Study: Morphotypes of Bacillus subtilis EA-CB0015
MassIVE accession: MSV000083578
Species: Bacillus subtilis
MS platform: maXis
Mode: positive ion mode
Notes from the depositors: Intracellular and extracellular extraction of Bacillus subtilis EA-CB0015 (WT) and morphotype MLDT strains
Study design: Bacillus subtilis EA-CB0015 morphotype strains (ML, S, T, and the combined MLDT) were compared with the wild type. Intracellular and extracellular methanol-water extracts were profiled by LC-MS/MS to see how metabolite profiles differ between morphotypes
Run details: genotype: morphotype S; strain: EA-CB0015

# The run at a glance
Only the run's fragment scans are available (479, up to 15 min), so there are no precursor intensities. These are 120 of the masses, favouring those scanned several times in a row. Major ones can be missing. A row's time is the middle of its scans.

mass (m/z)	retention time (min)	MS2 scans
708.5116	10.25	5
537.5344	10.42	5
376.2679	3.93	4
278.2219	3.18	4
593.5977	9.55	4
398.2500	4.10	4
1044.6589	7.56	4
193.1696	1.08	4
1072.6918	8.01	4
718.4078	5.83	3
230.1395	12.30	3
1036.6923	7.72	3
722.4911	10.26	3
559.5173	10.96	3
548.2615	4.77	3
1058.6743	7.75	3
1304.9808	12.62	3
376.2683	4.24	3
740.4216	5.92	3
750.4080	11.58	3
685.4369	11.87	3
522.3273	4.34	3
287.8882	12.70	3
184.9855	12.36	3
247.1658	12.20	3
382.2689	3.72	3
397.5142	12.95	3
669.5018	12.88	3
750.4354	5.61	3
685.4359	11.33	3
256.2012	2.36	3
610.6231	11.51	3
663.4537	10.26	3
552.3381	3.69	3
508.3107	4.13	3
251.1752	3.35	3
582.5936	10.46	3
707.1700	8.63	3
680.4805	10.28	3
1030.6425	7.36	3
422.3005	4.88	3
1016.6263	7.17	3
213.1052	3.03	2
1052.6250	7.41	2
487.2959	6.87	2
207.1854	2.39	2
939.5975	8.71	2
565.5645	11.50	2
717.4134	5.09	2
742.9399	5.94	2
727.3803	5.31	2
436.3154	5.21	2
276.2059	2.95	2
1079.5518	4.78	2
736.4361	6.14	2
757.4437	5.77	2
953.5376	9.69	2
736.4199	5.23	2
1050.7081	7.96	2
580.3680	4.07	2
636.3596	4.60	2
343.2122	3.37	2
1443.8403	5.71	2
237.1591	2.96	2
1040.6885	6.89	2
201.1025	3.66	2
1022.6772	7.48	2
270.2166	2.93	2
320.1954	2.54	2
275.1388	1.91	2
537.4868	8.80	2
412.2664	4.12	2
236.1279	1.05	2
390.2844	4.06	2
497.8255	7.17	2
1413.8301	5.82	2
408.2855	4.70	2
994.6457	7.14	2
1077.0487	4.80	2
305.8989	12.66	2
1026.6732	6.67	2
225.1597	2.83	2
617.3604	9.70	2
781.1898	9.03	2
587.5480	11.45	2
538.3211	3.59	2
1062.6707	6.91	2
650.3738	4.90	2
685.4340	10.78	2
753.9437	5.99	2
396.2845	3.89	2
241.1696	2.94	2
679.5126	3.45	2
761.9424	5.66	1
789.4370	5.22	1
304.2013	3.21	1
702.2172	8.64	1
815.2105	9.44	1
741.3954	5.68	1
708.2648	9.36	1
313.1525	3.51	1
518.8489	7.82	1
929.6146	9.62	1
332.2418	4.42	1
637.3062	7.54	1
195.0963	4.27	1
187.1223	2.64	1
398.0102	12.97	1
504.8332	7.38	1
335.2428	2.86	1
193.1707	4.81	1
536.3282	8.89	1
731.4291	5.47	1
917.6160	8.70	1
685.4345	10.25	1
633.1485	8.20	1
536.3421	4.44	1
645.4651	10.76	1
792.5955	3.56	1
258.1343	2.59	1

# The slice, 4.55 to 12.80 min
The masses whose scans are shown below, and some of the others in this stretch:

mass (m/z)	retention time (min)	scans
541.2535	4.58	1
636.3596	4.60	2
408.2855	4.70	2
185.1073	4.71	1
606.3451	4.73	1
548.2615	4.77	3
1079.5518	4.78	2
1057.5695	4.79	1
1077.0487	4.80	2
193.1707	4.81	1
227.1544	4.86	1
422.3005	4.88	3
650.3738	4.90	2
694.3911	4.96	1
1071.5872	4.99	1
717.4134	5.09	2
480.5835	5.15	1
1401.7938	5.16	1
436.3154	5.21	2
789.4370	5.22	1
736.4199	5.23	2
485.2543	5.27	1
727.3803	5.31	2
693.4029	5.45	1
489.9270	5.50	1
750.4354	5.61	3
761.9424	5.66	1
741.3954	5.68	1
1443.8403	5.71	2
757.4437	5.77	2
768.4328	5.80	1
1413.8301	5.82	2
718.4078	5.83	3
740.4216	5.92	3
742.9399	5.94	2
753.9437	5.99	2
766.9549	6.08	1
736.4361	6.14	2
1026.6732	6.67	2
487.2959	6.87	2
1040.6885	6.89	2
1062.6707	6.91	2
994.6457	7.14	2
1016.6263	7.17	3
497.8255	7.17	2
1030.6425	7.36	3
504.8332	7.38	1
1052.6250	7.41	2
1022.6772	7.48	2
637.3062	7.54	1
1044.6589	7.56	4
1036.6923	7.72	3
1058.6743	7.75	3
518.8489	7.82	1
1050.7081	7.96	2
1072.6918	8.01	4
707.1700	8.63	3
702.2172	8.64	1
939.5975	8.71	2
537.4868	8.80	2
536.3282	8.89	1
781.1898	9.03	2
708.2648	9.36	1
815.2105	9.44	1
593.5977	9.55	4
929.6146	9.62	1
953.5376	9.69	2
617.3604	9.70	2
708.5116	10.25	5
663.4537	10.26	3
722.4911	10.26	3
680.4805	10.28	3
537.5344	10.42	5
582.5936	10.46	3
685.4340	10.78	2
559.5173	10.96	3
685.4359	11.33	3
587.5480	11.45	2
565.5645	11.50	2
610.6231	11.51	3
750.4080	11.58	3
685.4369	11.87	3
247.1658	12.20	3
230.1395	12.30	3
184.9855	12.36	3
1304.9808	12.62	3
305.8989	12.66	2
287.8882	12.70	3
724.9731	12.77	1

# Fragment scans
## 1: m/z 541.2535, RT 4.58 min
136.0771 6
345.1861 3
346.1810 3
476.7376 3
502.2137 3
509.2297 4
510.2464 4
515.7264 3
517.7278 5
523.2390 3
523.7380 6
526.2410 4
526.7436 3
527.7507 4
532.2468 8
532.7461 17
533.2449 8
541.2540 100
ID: Precursor loses CH4O to 509.2297. By mass alone: 136.0771 C8H10NO+. Possible markers: 136.0771 (tyrosine immonium). Formula: undetermined. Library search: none.

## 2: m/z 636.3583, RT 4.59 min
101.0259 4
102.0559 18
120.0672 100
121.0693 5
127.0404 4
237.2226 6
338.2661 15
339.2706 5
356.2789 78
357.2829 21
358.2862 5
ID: C30H54NO13+; most likely C30H53NO13 as [M+H]+. No structure assigned.
Assigned peaks:
102.0559 = C4H8NO2+
120.0672 = C4H10NO3+
237.2226 = C16H29O+
356.2789 = C20H38NO4+

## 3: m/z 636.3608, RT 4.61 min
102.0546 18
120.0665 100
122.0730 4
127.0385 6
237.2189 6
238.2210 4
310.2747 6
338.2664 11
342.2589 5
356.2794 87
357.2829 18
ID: C30H54NO13+; most likely C30H53NO13 as [M+H]+. No structure assigned.
Assigned peaks:
102.0546 = C4H8NO2+
120.0665 = C4H10NO3+
127.0385 = C6H7O3+
310.2747 = C19H36NO2+
356.2794 = C20H38NO4+

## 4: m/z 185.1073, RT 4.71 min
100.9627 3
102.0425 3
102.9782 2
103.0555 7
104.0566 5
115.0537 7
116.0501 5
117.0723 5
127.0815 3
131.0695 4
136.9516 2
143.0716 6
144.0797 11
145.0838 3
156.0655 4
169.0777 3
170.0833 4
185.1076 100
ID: The ion is C12H13N2+.

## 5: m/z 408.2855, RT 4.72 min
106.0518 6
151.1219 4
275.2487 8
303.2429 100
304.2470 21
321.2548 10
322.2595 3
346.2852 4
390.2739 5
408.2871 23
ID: Formula candidates: C22H38N3O4+ 0.76. Top candidate: [M+H]+ of C22H37N3O4. Under C22H38N3O4+: assigned ions: 390.2739 C22H36N3O3+, 321.2548 C19H33N2O2+, 303.2429 C19H31N2O+, 275.2487 C18H31N2+. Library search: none.

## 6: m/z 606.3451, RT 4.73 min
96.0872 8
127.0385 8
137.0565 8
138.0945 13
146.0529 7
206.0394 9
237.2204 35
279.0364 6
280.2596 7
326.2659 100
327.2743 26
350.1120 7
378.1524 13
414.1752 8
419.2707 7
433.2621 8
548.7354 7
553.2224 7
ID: Best ion formula, uncertain: C29H52NO12+. This scan alone may not settle the call.

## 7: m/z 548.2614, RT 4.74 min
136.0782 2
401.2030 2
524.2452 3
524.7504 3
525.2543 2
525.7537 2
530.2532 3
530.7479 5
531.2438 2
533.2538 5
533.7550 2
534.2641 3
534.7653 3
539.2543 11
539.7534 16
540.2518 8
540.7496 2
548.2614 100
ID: Precursor loses H2O to 530.2532. Formula: undetermined. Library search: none.

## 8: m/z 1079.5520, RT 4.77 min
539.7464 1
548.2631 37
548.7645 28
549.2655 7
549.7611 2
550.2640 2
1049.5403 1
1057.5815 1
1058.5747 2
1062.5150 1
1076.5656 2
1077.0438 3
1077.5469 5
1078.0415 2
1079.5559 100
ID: Best ion formula, uncertain: C49H76N12NaO14+. Another ion of the same compound would help confirm this.

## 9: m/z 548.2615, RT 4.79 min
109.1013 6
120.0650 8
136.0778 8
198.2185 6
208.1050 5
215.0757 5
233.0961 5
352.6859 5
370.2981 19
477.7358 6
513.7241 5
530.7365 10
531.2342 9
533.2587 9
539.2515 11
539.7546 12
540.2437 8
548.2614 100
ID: Precursor loses NH3 to 531.2342. By mass alone: 120.0650 C4H10NO3+. Formula: undetermined. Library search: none.

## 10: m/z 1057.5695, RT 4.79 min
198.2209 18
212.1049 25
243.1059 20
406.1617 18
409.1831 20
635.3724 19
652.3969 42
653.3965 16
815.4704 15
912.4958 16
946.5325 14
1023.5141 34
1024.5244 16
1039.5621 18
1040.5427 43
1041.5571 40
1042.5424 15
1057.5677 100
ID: C49H77N12O14+; most likely C49H76N12O14 as [M+H]+. No structure assigned.
Assigned peaks:
198.2209 = C13H28N+
1039.5621 = C49H75N12O13+ (H2O lost)
1040.5427 = C49H74N11O14+ (NH3 lost)
1057.5677 = precursor

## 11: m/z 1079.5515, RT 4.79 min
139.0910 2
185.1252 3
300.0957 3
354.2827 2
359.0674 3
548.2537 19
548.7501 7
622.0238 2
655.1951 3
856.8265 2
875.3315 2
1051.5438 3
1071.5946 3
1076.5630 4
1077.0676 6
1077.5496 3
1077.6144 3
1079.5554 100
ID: Appears at about the same time as scan 10, and together they fit one molecule, C49H76N12O14, as [M+H]+ there and [M+Na]+ here. The ion is then C49H76N12NaO14+.

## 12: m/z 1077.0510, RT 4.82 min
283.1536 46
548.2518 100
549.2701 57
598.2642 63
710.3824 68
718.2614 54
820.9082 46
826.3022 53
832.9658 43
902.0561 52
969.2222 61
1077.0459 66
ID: Best ion formula, uncertain: C69H138NO6+. Much of the strong signal is not assigned to this ion.

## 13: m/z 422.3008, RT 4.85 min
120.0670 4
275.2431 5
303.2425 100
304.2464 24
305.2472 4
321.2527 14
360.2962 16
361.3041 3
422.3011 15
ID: Formula candidates: C23H40N3O4+ 0.85. Top candidate: [M+H]+ of C23H39N3O4. Under C23H40N3O4+: assigned ions: 321.2527 C19H33N2O2+, 303.2425 C19H31N2O+. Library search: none.

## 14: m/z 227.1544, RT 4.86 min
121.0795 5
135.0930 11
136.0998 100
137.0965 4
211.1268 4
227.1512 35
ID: C15H19N2+; most likely C15H18N2 as [M+H]+. No structure assigned. This scan alone may not settle the call.
Assigned peaks:
135.0930 = C8H11N2+ (C7H8 lost)

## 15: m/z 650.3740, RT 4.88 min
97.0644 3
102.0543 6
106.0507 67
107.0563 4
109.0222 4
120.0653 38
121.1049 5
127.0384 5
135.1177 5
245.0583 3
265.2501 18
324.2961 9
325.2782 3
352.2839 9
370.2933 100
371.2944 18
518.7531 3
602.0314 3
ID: Best ion formula, uncertain: C31H56NO13+.
Assigned peaks:
102.0543 = C4H8NO2+
106.0507 = C3H8NO3+
120.0653 = C4H10NO3+
127.0384 = C6H7O3+
135.1177 = C10H15+
352.2839 = C21H38NO3+
370.2933 = C21H40NO4+

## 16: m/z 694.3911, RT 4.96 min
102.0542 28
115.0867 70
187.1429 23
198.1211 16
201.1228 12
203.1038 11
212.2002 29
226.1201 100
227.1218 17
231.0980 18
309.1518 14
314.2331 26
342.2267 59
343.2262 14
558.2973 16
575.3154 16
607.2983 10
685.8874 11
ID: By mass alone: 115.0867 C5H11N2O+, 102.0542 C4H8NO2+. Formula: undetermined. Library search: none.

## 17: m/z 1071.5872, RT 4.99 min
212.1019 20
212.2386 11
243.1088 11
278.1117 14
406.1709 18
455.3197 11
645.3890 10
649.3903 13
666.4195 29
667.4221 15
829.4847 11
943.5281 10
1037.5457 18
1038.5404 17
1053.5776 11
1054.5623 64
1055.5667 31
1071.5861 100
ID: Precursor loses NH3 to 1054.5623, H2O to 1053.5776. Formula: undetermined. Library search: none. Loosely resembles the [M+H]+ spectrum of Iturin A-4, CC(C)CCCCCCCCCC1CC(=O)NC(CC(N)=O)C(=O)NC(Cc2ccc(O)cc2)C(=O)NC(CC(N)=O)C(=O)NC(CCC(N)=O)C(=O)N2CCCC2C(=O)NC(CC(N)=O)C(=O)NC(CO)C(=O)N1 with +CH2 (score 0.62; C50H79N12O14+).

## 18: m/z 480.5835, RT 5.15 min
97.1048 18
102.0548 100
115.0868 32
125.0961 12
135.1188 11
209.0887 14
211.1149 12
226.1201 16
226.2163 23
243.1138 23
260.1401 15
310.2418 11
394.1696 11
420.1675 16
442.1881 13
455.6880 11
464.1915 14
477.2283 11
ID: By mass alone: 115.0868 C5H11N2O+, 102.0548 C4H8NO2+. Formula: undetermined. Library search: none.

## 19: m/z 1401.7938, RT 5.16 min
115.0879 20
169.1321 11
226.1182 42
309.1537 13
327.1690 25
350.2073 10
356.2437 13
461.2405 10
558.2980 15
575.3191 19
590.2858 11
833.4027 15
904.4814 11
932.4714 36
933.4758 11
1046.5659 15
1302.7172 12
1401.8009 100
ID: By mass alone: 115.0879 C5H11N2O+. Formula: undetermined. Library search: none.

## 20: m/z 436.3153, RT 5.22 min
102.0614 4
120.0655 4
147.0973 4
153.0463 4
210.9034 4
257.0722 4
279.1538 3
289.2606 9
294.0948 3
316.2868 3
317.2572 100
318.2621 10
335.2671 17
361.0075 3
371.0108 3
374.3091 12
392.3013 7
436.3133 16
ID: Formula candidates: C24H42N3O4+ 0.14. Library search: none.

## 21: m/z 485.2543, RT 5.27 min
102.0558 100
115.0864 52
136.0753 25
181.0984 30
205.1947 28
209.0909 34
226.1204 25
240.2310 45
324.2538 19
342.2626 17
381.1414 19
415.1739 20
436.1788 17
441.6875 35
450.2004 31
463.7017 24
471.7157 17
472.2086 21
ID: By mass alone: 115.0864 C5H11N2O+, 102.0558 C4H8NO2+. Formula: undetermined. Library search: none.

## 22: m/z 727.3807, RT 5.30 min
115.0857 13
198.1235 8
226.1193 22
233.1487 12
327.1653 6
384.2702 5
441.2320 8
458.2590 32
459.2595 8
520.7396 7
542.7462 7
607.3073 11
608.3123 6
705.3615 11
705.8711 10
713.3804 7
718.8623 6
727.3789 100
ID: By mass alone: 115.0857 C5H11N2O+. Formula: undetermined. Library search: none.

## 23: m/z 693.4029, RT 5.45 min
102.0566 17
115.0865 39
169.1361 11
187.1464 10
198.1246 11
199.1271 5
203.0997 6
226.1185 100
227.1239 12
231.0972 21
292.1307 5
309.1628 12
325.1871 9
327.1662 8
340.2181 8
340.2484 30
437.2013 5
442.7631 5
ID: By mass alone: 115.0865 C5H11N2O+, 102.0566 C4H8NO2+. Formula: undetermined. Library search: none.

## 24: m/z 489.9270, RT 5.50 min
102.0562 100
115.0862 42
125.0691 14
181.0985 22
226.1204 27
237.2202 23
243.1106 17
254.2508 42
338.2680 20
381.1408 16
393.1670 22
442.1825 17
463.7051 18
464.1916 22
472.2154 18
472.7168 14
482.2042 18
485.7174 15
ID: By mass alone: 115.0862 C5H11N2O+, 102.0562 C4H8NO2+. Formula: undetermined. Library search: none.

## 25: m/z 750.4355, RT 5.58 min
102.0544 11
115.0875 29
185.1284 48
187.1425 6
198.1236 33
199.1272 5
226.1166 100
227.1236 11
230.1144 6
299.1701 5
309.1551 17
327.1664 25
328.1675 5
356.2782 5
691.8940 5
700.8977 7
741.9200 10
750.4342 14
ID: By mass alone: 115.0875 C5H11N2O+, 102.0544 C4H8NO2+. Formula: undetermined. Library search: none.

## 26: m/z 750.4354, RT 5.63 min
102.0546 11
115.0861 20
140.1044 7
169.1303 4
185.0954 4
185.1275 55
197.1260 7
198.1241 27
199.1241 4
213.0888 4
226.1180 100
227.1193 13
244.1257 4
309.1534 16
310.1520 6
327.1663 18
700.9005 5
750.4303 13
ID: By mass alone: 115.0861 C5H11N2O+, 102.0546 C4H8NO2+. Formula: undetermined. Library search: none.

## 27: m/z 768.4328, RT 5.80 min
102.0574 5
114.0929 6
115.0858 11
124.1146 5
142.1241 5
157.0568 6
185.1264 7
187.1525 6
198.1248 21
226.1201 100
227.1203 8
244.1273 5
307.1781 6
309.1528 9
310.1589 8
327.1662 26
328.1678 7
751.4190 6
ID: By mass alone: 142.1241 C8H16NO+, 115.0858 C5H11N2O+, 114.0929 C6H12NO+. Formula: undetermined. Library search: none.

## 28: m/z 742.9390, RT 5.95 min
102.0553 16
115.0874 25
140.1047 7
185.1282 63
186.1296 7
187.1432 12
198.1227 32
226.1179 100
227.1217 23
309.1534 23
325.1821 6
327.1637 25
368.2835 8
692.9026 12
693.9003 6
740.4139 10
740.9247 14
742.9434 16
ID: By mass alone: 115.0874 C5H11N2O+, 102.0553 C4H8NO2+. Formula: undetermined. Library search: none.

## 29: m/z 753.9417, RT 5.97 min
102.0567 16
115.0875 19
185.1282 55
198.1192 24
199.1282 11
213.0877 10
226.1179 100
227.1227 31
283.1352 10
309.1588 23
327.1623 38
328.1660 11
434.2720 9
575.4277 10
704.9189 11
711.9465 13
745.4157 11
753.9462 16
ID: By mass alone: 115.0875 C5H11N2O+. Formula: undetermined. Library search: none.

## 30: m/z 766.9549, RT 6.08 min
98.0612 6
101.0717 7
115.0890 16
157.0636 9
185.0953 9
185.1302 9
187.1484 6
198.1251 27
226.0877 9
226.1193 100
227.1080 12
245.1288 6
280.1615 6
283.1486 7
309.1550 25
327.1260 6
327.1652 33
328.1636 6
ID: By mass alone: 101.0717 C4H9N2O+, 98.0612 C5H8NO+. Formula: undetermined. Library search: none.

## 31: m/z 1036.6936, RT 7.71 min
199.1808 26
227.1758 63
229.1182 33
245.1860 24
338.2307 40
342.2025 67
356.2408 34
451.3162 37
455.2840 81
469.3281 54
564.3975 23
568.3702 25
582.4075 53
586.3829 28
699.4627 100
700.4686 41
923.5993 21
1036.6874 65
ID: C53H94N7O13+; most likely C53H93N7O13 as [M+H]+. No structure assigned. Class: Peptidomimetics.
Assigned peaks:
199.1808 = C11H23N2O+
227.1758 = C12H23N2O2+
245.1860 = C12H25N2O3+
923.5993 = C48H83N4O13+
1036.6874 = precursor

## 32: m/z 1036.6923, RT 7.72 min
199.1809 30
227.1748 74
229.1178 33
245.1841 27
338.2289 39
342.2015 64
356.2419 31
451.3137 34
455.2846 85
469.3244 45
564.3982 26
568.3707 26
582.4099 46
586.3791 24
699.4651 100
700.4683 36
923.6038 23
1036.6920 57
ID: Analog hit: Surfactin B | CC(C)CCCCCCCCC1CC(=O)NC(CCC(=O)O)C(=O)NC(CC(C)C)C(=O)NC(CC(C)C)C(=O)NC(C(C)C)C(=O)NC(CC(=O)O)C(=O)NC(CC(C)C)C(=O)NC(CC(C)C)C(=O)O1 | [M+H]+ | delta +14.0157 | +CH2. Ion C53H94N7O13+, neutral C53H93N7O13. Treat the relationship as a lead only.
Assigned peaks:
229.1178 = C10H17N2O4+
1036.6920 = precursor

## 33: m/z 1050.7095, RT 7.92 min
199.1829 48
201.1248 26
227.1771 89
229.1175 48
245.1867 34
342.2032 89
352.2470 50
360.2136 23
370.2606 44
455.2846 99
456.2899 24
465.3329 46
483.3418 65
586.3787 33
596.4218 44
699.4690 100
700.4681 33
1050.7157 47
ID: C54H96N7O13+; most likely C54H95N7O13 as [M+H]+. No structure assigned.
Assigned peaks:
201.1248 = C9H17N2O3+
227.1771 = C12H23N2O2+
245.1867 = C12H25N2O3+
1050.7157 = precursor

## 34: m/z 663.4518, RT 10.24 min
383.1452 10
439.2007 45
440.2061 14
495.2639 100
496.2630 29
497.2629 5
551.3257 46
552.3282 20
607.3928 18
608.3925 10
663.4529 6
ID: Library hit: Tris(2,4-di-tert-butylphenyl)phosphate; C42H63O4P; [M+H]+; CC(C)(C)c1ccc(OP(=O)(Oc2ccc(C(C)(C)C)cc2C(C)(C)C)Oc2ccc(C(C)(C)C)cc2C(C)(C)C)c(C(C)(C)C)c1. Isomers are not excluded. Class: Organic phosphoric acids and derivatives.
Assigned peaks:
383.1452 = C22H24O4P+
439.2007 = C26H32O4P+
495.2639 = C30H40O4P+
551.3257 = C34H48O4P+
607.3928 = C38H56O4P+ (C4H8 lost)

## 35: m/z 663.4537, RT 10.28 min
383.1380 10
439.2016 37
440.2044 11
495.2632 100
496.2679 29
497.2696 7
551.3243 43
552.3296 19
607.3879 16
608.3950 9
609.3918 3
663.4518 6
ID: Level 2: Tris(2,4-di-tert-butylphenyl)phosphate | C42H63O4P | [M+H]+ | CC(C)(C)c1ccc(OP(=O)(Oc2ccc(C(C)(C)C)cc2C(C)(C)C)Oc2ccc(C(C)(C)C)cc2C(C)(C)C)c(C(C)(C)C)c1 No standard was run, so an isomer is possible. Compound class: Organic acids and derivatives / Organic phosphoric acids and derivatives.
Assigned peaks:
439.2016 = C26H32O4P+
495.2632 = C30H40O4P+
607.3879 = C38H56O4P+ (C4H8 lost)

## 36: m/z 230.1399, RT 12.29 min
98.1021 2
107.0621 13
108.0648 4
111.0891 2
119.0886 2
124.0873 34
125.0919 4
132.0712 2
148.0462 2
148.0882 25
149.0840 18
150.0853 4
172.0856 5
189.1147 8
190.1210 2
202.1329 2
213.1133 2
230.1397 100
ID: The ion is C12H16N5+.
Assigned peaks:
107.0621 = C6H7N2+
124.0873 = C6H10N3+
148.0882 = C8H10N3+ (C4H6N2 lost)
149.0840 = C7H9N4+ (C5H7N lost)
189.1147 = C10H13N4+ (C2H3N lost)
213.1133 = C12H13N4+ (NH3 lost)
230.1397 = precursor

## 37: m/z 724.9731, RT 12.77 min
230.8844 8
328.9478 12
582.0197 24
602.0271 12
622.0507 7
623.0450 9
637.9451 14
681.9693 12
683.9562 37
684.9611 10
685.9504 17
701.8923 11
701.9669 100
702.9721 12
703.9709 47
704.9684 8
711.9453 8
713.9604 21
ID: Precursor loses HNCO to 681.9693. Formula: undetermined. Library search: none.

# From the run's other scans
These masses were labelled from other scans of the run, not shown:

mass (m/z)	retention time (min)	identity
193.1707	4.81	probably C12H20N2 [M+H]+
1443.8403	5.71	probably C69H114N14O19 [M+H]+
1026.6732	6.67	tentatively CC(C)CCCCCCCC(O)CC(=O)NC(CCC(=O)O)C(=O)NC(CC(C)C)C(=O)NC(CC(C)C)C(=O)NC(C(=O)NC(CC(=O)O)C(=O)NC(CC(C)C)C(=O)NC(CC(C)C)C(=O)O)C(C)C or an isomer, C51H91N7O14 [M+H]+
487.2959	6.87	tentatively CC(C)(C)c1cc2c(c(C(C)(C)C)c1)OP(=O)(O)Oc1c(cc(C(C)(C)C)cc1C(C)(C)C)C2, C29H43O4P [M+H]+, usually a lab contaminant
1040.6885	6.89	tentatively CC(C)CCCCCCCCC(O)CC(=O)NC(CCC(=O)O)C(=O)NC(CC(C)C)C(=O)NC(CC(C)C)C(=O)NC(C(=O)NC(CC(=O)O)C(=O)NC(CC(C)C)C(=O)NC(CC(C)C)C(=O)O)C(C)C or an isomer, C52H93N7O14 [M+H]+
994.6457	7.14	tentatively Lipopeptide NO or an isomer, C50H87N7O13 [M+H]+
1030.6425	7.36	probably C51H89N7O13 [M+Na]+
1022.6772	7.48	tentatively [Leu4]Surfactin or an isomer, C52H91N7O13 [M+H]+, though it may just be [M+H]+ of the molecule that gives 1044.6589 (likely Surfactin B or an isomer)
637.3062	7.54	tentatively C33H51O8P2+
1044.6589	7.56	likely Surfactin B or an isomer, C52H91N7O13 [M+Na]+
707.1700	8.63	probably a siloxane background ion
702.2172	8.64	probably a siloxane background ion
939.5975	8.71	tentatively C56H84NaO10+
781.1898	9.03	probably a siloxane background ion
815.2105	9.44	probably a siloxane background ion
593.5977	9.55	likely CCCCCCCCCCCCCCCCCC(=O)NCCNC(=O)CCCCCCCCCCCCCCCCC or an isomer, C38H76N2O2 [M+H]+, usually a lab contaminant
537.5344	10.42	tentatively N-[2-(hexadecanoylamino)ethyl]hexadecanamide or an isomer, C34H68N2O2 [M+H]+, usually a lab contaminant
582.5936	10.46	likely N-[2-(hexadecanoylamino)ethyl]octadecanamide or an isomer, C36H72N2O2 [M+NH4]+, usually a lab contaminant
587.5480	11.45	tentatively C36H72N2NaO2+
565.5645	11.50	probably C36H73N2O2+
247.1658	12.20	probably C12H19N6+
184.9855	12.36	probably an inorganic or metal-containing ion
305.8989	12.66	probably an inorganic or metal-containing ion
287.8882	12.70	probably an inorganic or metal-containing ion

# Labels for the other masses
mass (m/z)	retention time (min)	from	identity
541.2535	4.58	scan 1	unassigned
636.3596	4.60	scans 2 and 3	probably C30H53NO13 [M+H]+
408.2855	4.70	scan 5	unassigned
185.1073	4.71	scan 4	probably C12H13N2+
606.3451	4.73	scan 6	tentatively C29H52NO12+
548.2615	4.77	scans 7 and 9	unassigned
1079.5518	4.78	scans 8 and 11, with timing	probably [M+Na]+ of the molecule that gives 1057.5695 (C49H76N12O14)
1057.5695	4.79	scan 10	probably C49H76N12O14 [M+H]+
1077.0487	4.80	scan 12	tentatively C69H138NO6+ (the spectrum may be mixed)
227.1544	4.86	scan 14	probably C15H18N2 [M+H]+
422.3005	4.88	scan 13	unassigned
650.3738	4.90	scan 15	tentatively C31H56NO13+
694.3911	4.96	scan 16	unassigned
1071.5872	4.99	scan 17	unassigned
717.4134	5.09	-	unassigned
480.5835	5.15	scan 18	unassigned
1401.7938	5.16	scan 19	unassigned
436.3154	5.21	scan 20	unassigned
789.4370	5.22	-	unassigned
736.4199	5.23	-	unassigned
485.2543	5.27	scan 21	unassigned
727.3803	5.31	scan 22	unassigned
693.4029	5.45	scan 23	unassigned
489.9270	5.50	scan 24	unassigned
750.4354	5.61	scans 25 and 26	unassigned
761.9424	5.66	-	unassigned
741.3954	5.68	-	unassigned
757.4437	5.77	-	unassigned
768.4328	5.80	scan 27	unassigned
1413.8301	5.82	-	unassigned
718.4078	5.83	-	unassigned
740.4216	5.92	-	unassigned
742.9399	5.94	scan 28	unassigned
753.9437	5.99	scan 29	unassigned
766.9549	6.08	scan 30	unassigned
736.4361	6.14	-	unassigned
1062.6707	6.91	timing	probably [M+Na]+ of the molecule that gives 1040.6885 (C52H93N7O14)
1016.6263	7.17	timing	probably [M+Na]+ of the molecule that gives 994.6457 (tentatively Lipopeptide NO or an isomer)
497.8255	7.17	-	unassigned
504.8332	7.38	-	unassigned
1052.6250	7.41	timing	probably [M+2Na-H]+ of the molecule that gives 1030.6425 (C51H89N7O13)
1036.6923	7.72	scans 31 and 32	probably C53H93N7O13 [M+H]+
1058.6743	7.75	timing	probably [M+Na]+ of the molecule that gives 1036.6923 (C53H93N7O13)
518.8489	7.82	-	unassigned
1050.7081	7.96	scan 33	probably C54H95N7O13 [M+H]+
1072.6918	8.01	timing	probably [M+Na]+ of the molecule that gives 1050.7081 (C54H95N7O13)
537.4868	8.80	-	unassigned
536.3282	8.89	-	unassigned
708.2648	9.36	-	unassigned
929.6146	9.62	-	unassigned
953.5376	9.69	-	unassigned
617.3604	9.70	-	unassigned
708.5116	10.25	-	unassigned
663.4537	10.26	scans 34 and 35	putatively Tris(2,4-di-tert-butylphenyl)phosphate, C42H63O4P [M+H]+, usually a lab contaminant
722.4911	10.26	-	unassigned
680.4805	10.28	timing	probably [M+NH4]+ of the molecule that gives 663.4537 (putatively Tris(2,4-di-tert-butylphenyl)phosphate), usually a lab contaminant
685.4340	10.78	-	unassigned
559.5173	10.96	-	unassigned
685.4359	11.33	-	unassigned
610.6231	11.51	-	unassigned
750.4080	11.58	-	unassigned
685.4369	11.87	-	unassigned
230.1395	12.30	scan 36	C12H16N5+
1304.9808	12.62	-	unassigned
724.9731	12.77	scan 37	unassigned

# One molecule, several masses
- At 4.79 min, 2 masses probably come from one molecule, C49H76N12O14: 1057.5695 [M+H]+ and 1079.5518 [M+Na]+.
- At 6.89 min, 2 masses probably come from one molecule, tentatively CC(C)CCCCCCCCC(O)CC(=O)NC(CCC(=O)O)C(=O)NC(CC(C)C)C(=O)NC(CC(C)C)C(=O)NC(C(=O)NC(CC(=O)O)C(=O)NC(CC(C)C)C(=O)NC(CC(C)C)C(=O)O)C(C)C or an isomer (C52H93N7O14): 1040.6885 [M+H]+ and 1062.6707 [M+Na]+.
- At 7.14 min, 2 masses probably come from one molecule, tentatively Lipopeptide NO or an isomer (C50H87N7O13): 994.6457 [M+H]+ and 1016.6263 [M+Na]+.
- At 7.36 min, 2 masses probably come from one molecule, C51H89N7O13: 1030.6425 [M+Na]+ and 1052.6250 [M+2Na-H]+.
- At 7.72 min, 2 masses probably come from one molecule, C53H93N7O13: 1036.6923 [M+H]+ and 1058.6743 [M+Na]+.
- At 7.96 min, 2 masses probably come from one molecule, C54H95N7O13: 1050.7081 [M+H]+ and 1072.6918 [M+Na]+.
- At 10.26 min, 2 masses probably come from one molecule, putatively Tris(2,4-di-tert-butylphenyl)phosphate (C42H63O4P), usually a lab contaminant: 663.4537 [M+H]+ and 680.4805 [M+NH4]+.